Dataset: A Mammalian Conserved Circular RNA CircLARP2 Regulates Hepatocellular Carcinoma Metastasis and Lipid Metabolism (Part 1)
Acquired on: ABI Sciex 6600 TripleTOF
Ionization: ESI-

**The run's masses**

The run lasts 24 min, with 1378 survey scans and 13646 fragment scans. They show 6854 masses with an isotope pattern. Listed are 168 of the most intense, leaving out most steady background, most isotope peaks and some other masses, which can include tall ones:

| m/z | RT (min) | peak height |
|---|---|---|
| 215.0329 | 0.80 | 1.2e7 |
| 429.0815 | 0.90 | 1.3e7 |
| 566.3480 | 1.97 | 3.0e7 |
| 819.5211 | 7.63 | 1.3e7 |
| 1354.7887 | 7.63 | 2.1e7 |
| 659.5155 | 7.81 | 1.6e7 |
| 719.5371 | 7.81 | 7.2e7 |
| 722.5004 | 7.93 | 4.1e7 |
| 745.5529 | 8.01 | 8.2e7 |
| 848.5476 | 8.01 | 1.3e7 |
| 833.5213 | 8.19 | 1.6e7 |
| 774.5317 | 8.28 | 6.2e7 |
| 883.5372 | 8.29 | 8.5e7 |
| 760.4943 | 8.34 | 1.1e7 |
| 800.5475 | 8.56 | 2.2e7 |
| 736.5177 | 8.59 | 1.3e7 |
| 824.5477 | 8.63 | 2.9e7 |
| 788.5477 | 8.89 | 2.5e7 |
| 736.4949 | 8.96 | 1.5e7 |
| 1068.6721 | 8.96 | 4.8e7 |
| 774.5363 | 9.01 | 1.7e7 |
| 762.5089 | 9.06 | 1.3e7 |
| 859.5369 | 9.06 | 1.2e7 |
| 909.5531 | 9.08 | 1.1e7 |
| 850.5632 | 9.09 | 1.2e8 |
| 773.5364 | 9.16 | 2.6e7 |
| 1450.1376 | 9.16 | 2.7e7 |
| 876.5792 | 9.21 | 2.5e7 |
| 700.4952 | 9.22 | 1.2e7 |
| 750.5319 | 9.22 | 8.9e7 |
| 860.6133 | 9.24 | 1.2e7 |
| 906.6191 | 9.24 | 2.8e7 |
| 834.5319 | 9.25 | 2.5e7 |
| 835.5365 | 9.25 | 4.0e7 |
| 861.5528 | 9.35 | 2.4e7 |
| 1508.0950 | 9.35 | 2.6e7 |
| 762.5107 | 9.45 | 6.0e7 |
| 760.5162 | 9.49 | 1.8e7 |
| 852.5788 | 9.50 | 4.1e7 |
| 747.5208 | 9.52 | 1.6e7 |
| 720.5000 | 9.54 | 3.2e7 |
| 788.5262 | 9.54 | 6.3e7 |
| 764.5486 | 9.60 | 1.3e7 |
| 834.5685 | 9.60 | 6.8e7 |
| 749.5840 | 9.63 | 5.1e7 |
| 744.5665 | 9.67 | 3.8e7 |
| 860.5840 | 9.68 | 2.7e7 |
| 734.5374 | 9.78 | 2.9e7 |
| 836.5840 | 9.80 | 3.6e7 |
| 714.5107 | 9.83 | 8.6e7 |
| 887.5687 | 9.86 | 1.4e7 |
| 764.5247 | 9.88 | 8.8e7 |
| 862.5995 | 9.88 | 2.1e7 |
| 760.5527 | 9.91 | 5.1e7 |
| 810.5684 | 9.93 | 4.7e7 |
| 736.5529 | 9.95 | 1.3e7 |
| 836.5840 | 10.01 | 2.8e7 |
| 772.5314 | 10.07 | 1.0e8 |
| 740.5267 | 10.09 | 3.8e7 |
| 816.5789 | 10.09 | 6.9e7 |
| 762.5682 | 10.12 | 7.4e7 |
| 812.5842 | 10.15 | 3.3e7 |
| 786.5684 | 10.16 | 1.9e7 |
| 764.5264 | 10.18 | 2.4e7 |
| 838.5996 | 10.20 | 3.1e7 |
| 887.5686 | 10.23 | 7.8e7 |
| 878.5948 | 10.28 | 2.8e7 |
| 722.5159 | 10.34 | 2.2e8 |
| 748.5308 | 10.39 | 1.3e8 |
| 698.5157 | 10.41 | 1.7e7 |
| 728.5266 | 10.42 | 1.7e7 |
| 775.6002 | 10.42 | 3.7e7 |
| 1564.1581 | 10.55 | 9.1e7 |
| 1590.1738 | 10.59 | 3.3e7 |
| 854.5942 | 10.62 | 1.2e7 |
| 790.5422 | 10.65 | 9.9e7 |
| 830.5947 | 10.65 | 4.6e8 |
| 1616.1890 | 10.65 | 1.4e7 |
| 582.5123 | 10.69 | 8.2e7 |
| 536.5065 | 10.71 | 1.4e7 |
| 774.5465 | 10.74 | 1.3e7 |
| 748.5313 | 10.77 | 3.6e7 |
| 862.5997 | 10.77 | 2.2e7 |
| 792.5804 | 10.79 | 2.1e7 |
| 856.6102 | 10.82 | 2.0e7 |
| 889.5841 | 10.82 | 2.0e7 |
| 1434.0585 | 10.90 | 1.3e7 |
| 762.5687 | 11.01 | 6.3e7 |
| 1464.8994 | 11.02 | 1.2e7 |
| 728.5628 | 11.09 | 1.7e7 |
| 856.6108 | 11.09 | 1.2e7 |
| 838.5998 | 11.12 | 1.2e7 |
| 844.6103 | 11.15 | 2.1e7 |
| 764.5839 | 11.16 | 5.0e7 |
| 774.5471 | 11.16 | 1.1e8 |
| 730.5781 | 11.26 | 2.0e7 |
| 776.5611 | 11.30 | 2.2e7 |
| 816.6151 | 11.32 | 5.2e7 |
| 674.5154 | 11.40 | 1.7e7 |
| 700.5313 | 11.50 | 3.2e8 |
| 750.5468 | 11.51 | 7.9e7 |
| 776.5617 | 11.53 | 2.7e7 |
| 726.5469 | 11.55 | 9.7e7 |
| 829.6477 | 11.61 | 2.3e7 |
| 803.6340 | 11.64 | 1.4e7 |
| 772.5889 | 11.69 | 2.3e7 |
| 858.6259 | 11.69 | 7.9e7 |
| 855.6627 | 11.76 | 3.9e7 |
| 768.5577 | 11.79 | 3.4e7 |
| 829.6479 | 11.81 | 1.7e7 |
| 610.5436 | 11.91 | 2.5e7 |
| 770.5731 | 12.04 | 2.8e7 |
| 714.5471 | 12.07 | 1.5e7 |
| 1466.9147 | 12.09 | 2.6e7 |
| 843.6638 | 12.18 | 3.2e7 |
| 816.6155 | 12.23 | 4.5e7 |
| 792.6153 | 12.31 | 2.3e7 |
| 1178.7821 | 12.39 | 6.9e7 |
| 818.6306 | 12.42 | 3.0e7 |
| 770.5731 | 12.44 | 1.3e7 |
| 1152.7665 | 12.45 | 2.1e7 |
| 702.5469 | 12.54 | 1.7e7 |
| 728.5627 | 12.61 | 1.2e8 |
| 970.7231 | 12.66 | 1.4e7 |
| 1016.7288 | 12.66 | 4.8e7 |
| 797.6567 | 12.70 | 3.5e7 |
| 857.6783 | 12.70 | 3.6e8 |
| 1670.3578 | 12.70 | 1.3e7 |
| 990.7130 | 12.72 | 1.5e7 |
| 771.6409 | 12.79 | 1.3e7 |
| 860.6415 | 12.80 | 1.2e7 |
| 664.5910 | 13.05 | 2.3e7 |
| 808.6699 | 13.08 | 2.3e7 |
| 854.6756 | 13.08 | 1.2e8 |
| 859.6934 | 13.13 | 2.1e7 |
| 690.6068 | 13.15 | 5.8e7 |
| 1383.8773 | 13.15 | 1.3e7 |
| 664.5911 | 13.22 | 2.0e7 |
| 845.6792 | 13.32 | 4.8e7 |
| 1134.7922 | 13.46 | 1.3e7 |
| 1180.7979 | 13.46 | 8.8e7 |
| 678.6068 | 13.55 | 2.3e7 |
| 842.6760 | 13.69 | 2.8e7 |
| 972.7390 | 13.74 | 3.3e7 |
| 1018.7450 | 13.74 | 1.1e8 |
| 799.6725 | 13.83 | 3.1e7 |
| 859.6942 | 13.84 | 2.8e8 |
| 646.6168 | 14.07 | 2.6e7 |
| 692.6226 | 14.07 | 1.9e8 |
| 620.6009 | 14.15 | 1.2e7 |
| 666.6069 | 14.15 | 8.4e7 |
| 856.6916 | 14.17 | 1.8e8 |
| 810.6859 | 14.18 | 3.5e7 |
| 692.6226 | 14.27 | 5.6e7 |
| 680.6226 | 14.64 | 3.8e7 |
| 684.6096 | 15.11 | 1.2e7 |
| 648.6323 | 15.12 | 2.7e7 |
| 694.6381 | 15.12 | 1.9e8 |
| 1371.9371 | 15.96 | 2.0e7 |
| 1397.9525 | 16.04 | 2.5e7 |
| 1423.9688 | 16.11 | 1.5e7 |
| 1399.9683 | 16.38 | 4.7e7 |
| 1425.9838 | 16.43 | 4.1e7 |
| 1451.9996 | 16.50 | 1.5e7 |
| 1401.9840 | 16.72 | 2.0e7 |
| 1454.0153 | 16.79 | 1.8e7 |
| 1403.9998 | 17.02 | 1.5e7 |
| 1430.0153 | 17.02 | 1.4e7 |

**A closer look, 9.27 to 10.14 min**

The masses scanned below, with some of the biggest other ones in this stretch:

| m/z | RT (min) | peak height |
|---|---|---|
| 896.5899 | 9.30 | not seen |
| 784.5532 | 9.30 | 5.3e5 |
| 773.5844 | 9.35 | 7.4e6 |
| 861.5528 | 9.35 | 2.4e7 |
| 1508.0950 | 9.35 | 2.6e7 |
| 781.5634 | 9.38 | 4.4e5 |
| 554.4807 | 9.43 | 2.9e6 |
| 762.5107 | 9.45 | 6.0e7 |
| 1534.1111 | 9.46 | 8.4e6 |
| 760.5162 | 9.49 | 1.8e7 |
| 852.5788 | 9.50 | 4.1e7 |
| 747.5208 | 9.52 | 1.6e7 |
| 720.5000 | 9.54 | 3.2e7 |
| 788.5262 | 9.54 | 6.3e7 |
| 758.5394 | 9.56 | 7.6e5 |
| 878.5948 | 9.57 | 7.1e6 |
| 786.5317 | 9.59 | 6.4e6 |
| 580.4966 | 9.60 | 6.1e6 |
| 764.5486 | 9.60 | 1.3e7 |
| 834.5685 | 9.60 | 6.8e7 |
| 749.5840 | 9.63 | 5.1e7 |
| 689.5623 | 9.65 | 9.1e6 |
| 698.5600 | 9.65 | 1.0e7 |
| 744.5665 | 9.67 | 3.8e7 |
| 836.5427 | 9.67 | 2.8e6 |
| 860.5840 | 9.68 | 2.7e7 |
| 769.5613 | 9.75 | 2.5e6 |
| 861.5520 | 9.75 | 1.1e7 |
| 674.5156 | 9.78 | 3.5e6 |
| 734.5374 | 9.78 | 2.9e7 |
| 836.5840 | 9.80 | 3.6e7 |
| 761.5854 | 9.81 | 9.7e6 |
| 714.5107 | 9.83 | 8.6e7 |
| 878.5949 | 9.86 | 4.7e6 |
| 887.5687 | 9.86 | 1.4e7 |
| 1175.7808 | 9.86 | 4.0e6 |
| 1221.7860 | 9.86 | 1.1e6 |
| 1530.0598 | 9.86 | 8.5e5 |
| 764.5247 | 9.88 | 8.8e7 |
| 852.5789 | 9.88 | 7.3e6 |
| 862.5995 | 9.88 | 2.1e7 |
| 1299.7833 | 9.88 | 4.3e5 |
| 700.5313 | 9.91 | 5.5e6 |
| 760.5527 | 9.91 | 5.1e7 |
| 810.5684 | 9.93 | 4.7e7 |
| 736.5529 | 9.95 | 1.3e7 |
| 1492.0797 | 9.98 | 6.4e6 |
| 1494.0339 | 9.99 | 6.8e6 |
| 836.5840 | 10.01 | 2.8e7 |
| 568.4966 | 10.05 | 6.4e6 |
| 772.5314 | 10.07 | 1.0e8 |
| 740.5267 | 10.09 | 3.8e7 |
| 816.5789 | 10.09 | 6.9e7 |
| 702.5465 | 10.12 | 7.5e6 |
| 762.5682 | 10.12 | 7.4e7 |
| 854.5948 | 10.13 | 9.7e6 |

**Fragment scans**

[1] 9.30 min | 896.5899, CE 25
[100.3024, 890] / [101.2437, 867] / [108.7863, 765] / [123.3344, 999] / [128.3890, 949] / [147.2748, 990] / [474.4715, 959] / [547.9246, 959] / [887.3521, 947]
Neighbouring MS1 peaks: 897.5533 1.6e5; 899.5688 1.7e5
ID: Ion formula probably C46H87ClNO13-. Another ion of the same compound would help confirm this. Some main peaks are unassigned, so the spectrum may be mixed.

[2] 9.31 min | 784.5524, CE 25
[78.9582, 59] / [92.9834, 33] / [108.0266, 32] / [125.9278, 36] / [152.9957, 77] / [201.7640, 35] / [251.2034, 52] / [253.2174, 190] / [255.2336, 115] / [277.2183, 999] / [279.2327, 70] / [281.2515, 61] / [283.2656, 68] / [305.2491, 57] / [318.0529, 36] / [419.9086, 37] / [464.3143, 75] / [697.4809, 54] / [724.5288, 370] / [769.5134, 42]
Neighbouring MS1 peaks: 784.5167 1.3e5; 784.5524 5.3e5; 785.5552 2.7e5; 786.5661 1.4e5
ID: Ion formula probably C43H79NO9P-.
Assigned peaks: 152.9957: C3H6O5P-; 251.2034: C16H27O2-; 253.2174: C16H29O2-; 255.2336: C16H31O2-; 277.2183: C18H29O2-; 283.2656: C18H35O2-; 305.2491: C20H33O2-; 724.5288: C41H75NO7P- (loss of C2H4O2)

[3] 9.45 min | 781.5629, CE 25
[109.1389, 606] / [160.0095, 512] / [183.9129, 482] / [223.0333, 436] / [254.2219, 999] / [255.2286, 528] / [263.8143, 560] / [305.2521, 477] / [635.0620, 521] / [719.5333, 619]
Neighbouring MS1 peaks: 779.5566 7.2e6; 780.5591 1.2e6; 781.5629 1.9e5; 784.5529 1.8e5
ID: Ion formula probably C41H82O11P-. Some main peaks are unassigned, so the spectrum may be mixed.

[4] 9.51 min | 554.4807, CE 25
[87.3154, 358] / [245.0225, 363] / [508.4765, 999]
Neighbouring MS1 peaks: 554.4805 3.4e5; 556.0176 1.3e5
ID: Ion formula probably C33H64NO5-. This scan alone may not settle the call.
Assigned peaks: 508.4765: C32H62NO3- (loss of CH2O2)

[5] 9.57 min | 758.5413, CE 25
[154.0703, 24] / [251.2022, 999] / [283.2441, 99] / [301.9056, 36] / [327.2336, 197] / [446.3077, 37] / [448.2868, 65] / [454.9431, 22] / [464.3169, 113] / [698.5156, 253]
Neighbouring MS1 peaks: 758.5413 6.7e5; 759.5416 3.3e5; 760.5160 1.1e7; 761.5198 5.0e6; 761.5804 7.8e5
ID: Ranked ion formulas (unconfirmed): C48H72NO6-, score 0.17.

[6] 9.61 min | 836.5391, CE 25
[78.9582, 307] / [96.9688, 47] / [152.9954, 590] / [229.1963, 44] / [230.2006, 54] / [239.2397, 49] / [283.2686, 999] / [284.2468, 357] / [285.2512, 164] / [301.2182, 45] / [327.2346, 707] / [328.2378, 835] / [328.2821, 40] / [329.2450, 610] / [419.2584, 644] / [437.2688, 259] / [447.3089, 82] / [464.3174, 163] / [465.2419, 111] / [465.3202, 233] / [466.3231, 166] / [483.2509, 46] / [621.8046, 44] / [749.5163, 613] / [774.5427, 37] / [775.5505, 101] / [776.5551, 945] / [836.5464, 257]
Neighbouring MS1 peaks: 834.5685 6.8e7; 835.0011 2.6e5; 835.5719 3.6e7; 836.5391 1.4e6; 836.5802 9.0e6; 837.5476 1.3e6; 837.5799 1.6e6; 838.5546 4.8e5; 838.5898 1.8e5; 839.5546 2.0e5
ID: Ion formula probably C46H77NO10P-. What was isolated is the M+2 isotope of that ion. The spectrum may be mixed.

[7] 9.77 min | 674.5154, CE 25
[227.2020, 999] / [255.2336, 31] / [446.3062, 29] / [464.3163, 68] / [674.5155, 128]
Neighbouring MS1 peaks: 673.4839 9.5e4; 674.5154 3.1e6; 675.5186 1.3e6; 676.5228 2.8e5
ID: C37H73NO7P-; most likely C37H74NO7P as [M-H]-. No structure assigned.
Assigned peaks: 227.2020: C14H27O2-; 464.3163: C23H47NO6P-; 674.5155: C37H73NO7P- (precursor)

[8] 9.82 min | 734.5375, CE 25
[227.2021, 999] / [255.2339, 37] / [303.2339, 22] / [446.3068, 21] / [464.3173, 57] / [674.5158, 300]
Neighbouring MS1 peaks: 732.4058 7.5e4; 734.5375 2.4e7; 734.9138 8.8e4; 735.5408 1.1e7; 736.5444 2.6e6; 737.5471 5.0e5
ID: A weak lead: PC O-30:1, C38H76NO7P, [M+HCOO]-.
Assigned peaks: 227.2021: C14H27O2-; 464.3173: C23H47NO6P-; 674.5158: C37H73NO7P- (loss of C2H4O2)

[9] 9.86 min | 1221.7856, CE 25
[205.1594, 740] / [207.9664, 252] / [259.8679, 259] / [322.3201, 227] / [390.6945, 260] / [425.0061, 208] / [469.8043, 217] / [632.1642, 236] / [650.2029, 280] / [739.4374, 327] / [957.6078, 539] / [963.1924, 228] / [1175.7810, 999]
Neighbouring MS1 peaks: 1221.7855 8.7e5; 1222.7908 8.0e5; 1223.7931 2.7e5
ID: Ion formula C74H109O14-; adduct and structure open. Another ion of the same compound would help confirm this.

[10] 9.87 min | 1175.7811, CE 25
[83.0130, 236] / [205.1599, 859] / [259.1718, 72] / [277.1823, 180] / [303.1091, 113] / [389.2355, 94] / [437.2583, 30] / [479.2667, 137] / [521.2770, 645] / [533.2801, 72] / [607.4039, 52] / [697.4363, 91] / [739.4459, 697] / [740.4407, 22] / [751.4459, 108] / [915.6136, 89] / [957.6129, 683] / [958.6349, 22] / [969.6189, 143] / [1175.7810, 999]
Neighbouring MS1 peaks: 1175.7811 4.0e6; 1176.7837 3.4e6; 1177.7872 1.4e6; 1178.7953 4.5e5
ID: Tentative: Antioxidant 1010 (C73H108O12, [M-H]-), CC(C)(C)c1cc(CCC(=O)OCC(COC(=O)CCc2cc(C(C)(C)C)c(O)c(C(C)(C)C)c2)(COC(=O)CCc2cc(C(C)(C)C)c(O)c(C(C)(C)C)c2)COC(=O)CCc2cc(C(C)(C)C)c(O)c(C(C)(C)C)c2)cc(C(C)(C)C)c1O, or a close isomer.
Assigned peaks: 205.1599: C14H21O-; 277.1823: C17H25O3-; 389.2355: C23H33O5-; 697.4363: C41H61O9-; 739.4459: C43H63O10-; 751.4459: C44H63O10-; 957.6129: C58H85O11-; 1175.7810: C73H107O12- (precursor)

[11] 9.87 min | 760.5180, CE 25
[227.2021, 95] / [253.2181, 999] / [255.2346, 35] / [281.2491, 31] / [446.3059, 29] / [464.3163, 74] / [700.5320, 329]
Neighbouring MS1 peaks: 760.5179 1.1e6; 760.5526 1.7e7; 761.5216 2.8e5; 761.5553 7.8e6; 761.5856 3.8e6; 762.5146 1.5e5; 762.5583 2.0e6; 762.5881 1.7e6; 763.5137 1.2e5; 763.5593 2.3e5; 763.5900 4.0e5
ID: Ion formula probably C40H75NO10P-. Another ion of the same compound would help confirm this. The spectrum may be mixed.
Assigned peaks: 227.2021: C14H27O2-; 253.2181: C16H29O2-; 464.3163: C23H47NO6P-

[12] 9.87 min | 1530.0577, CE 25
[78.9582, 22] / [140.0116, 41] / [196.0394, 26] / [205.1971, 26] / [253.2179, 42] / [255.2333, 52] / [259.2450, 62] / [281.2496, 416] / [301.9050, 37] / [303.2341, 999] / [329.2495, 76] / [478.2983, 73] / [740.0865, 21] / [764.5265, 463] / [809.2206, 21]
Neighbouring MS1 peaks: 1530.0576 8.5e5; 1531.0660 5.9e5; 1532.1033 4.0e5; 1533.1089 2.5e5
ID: Ion formula probably C86H151N2O16P2-. Another ion of the same compound would help confirm this.
Assigned peaks: 140.0116: C2H7NO4P-; 253.2179: C16H29O2-; 255.2333: C16H31O2-; 281.2496: C18H33O2-; 303.2341: C20H31O2-; 478.2983: C30H40NO4-

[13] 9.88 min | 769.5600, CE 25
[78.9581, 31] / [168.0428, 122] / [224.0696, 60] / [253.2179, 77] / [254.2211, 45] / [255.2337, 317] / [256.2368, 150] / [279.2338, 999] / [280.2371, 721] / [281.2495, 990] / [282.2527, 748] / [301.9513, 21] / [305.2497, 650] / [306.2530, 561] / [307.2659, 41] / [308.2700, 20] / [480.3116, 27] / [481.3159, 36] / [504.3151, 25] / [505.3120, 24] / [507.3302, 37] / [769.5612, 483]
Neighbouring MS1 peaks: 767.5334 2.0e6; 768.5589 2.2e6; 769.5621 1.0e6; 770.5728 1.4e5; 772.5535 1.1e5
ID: Lipid PE 38:3 (C43H80NO8P, [M-H]-); chains and positions are not fixed. What was isolated is the M+1 isotope of that ion.

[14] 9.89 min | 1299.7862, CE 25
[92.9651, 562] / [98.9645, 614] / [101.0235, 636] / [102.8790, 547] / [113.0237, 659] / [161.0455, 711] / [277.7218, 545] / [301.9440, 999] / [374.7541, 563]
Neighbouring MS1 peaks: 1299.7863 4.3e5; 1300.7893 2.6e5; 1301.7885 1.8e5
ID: Ion formula probably C63H115N2O25-. This scan alone may not settle the call. Some main peaks are unassigned, so the spectrum may be mixed.

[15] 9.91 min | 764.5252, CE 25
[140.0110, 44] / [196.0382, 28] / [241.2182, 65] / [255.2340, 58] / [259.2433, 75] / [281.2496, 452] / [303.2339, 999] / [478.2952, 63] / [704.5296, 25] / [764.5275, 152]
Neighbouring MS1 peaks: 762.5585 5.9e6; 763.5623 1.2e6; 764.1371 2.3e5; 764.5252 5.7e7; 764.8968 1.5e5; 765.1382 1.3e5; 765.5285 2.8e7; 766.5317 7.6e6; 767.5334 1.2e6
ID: PE 18:1_20:4, C43H76NO8P, [M-H]-; phosphatidylethanolamine by its class-specific fragments. Chain lengths come from the fragments; sn-positions and double-bond positions are open.
Assigned peaks: 241.2182: C15H29O2-; 255.2340: C16H31O2-; 259.2433: C19H31-; 281.2496: C18H33O2-; 303.2339: C20H31O2-; 478.2952: C23H45NO7P-; 764.5275: C43H75NO8P- (precursor)

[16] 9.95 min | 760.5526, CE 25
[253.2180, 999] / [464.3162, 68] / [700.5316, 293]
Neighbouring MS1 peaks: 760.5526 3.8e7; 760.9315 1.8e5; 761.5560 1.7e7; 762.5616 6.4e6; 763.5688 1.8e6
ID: A weak lead: PC O-32:2, C40H78NO7P, [M+HCOO]-.
Assigned peaks: 253.2180: C16H29O2-; 464.3162: C23H47NO6P-; 700.5316: C39H75NO7P- (loss of C2H4O2)

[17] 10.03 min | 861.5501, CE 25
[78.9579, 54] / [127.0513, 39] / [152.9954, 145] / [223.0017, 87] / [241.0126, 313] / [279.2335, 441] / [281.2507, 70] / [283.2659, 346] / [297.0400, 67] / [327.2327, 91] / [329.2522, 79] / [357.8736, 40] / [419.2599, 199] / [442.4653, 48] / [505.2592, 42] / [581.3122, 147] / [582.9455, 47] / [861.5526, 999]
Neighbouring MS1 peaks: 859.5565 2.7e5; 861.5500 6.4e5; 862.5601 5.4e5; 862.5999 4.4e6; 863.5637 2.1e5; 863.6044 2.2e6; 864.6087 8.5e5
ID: The fragments point to phosphatidylinositol: PI 18:0_18:2, C45H83O13P, [M-H]-.
Assigned peaks: 152.9954: C3H6O5P-; 223.0017: C6H8O7P-; 241.0126: C6H10O8P-; 279.2335: C18H31O2-; 283.2659: C18H35O2-; 419.2599: C28H35O3-; 505.2592: C24H42O9P-; 581.3122: C27H50O11P-; 861.5526: C45H82O13P- (precursor)

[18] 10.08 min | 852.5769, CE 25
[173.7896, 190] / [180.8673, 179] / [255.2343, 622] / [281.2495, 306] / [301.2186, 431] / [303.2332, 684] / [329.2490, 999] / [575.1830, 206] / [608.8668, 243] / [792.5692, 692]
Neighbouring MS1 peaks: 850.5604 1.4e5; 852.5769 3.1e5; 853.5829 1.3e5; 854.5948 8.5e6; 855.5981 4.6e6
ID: C47H83NO10P-; most likely C46H82NO8P as [M+HCOO]-. No structure assigned. Class: Glycerophospholipids.
Assigned peaks: 255.2343: C16H31O2-; 281.2495: C18H33O2-; 301.2186: C20H29O2-; 303.2332: C20H31O2-; 329.2490: C22H33O2-; 792.5692: C46H81O8P-•

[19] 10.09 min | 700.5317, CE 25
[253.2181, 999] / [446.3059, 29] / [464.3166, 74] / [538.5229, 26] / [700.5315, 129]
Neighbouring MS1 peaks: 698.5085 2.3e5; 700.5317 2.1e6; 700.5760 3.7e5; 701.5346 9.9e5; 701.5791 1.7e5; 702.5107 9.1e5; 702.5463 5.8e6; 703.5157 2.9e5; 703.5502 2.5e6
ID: Comes out with scan 16, whose fragments include this mass, so it may be a piece formed before the scan. Without that clue: C39H75NO7P-; most likely C39H76NO7P as [M-H]-. No structure assigned.
Assigned peaks: 253.2181: C16H29O2-; 464.3166: C23H47NO6P-; 700.5315: C39H75NO7P- (precursor)

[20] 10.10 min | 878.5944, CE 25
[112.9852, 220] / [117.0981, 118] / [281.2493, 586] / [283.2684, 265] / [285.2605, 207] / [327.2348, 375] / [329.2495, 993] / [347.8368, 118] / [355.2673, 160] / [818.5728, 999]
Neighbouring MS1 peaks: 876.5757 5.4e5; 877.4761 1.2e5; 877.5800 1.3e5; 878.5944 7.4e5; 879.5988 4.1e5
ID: Level 3: PC 18:1_22:5 | C48H84NO8P | [M+HCOO]-.
Assigned peaks: 281.2493: C18H33O2-; 285.2605: C21H33-; 327.2348: C22H31O2-; 329.2495: C22H33O2-; 818.5728: C47H81NO8P- (loss of C2H4O2)

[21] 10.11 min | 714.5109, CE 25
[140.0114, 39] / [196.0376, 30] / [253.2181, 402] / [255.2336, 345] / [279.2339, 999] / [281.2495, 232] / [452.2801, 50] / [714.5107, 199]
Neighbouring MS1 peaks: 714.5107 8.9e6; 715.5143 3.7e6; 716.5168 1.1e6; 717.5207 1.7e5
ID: Lipid: PE 34:2 (C39H74NO8P, [M-H]-). Only the total of carbons and double bonds is known.
Assigned peaks: 253.2181: C16H29O2-; 255.2336: C16H31O2-; 279.2339: C18H31O2-; 281.2495: C18H33O2-; 452.2801: C21H43NO7P-; 714.5107: C39H73NO8P- (precursor)

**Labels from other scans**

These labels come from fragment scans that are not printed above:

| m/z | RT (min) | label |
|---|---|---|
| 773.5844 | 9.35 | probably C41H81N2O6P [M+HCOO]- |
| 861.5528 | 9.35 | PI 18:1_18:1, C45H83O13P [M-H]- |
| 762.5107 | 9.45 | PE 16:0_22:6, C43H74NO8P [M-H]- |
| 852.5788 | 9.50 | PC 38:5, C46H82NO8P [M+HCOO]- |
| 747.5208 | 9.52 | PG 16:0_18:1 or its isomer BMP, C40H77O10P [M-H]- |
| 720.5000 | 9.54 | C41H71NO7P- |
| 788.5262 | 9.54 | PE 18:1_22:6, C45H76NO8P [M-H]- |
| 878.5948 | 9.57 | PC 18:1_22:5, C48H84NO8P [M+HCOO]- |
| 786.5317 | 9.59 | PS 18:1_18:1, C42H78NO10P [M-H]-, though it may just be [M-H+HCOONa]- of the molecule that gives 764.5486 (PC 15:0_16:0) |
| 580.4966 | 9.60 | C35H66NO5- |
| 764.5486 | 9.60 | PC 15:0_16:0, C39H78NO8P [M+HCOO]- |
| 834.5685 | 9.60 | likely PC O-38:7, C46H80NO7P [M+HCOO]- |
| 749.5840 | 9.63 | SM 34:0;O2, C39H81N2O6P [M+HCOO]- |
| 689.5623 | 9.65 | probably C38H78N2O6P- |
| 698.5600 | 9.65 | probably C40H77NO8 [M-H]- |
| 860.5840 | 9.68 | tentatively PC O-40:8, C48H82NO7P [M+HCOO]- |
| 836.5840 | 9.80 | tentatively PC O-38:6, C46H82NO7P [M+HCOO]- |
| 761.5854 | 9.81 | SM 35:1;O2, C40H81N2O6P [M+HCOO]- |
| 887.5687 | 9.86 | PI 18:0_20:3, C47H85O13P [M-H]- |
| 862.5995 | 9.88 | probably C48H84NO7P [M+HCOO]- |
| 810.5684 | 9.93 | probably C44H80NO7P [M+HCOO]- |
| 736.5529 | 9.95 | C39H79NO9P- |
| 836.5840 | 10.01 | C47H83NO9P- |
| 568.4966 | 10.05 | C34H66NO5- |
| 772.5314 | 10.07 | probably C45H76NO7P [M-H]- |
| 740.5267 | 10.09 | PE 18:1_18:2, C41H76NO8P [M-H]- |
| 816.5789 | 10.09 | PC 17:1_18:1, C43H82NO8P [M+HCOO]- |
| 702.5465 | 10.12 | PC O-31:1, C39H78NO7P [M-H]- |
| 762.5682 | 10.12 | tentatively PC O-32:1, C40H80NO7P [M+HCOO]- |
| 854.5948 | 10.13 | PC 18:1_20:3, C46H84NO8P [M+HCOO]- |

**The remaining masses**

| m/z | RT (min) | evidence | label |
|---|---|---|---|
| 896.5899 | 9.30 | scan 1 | tentatively C46H87ClNO13- (the spectrum may be mixed) (not in the survey scan, so doubtful) |
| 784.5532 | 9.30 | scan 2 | tentatively C43H79NO9P- |
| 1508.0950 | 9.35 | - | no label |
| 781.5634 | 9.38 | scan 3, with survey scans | probably an isotope peak of 776.5474, and not the ion that its scan alone suggests |
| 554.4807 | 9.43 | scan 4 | tentatively C33H64NO5- |
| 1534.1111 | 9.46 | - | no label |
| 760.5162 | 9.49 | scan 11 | tentatively C40H75NO10P- (the spectrum may be mixed) |
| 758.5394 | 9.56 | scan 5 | no label |
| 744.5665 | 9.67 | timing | probably [M+HCOO]- of the molecule that gives 698.5600 (C40H77NO8) |
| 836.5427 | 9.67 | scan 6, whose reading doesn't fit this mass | no label |
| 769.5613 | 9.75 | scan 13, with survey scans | probably an isotope peak of 768.5577 |
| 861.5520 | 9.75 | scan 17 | PI 18:0_18:2, C45H83O13P [M-H]- |
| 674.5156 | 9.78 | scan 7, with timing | C37H73NO7P-, probably an in-source fragment of the molecule that gives 734.5374 (tentatively PC O-30:1) |
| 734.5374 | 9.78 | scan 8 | tentatively PC O-30:1, C38H76NO7P [M+HCOO]- |
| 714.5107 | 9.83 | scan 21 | PE 34:2, C39H74NO8P [M-H]- |
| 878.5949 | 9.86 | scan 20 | PC 18:1_22:5, C48H84NO8P [M+HCOO]- |
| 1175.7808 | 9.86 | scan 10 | tentatively Antioxidant 1010 or an isomer, C73H108O12 [M-H]-, usually a lab contaminant |
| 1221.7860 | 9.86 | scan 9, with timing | probably [M+HCOO]- of the molecule that gives 1175.7808 (tentatively Antioxidant 1010 or an isomer), usually a lab contaminant |
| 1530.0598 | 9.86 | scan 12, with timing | probably [2M-H]- of the molecule that gives 764.5247 (PE 18:1_20:4) |
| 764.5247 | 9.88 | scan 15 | PE 18:1_20:4, C43H76NO8P [M-H]- |
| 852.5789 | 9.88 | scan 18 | probably C46H82NO8P [M+HCOO]- |
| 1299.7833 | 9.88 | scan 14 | tentatively C63H115N2O25- (the spectrum may be mixed) |
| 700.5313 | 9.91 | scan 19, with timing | C39H75NO7P-, probably an in-source fragment of the molecule that gives 760.5527 (tentatively PC O-32:2) |
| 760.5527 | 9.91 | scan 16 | tentatively PC O-32:2, C40H78NO7P [M+HCOO]- |
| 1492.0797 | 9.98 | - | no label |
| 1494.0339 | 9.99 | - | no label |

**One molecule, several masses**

- At 9.65 min, 2 masses probably come from one molecule, C40H77NO8: 698.5600 [M-H]- and 744.5665 [M+HCOO]-.
- At 9.78 min, 2 masses probably come from one molecule, tentatively PC O-30:1 (C38H76NO7P): 734.5374 [M+HCOO]- and 674.5156 fragment.
- At 9.86 min, 2 masses probably come from one molecule, tentatively Antioxidant 1010 or an isomer (C73H108O12), usually a lab contaminant: 1175.7808 [M-H]- and 1221.7860 [M+HCOO]-.
- At 9.88 min, 2 masses probably come from one molecule, PE 18:1_20:4 (C43H76NO8P): 764.5247 [M-H]- and 1530.0598 [2M-H]-.
- At 9.91 min, 2 masses probably come from one molecule, tentatively PC O-32:2 (C40H78NO7P): 760.5527 [M+HCOO]- and 700.5313 fragment.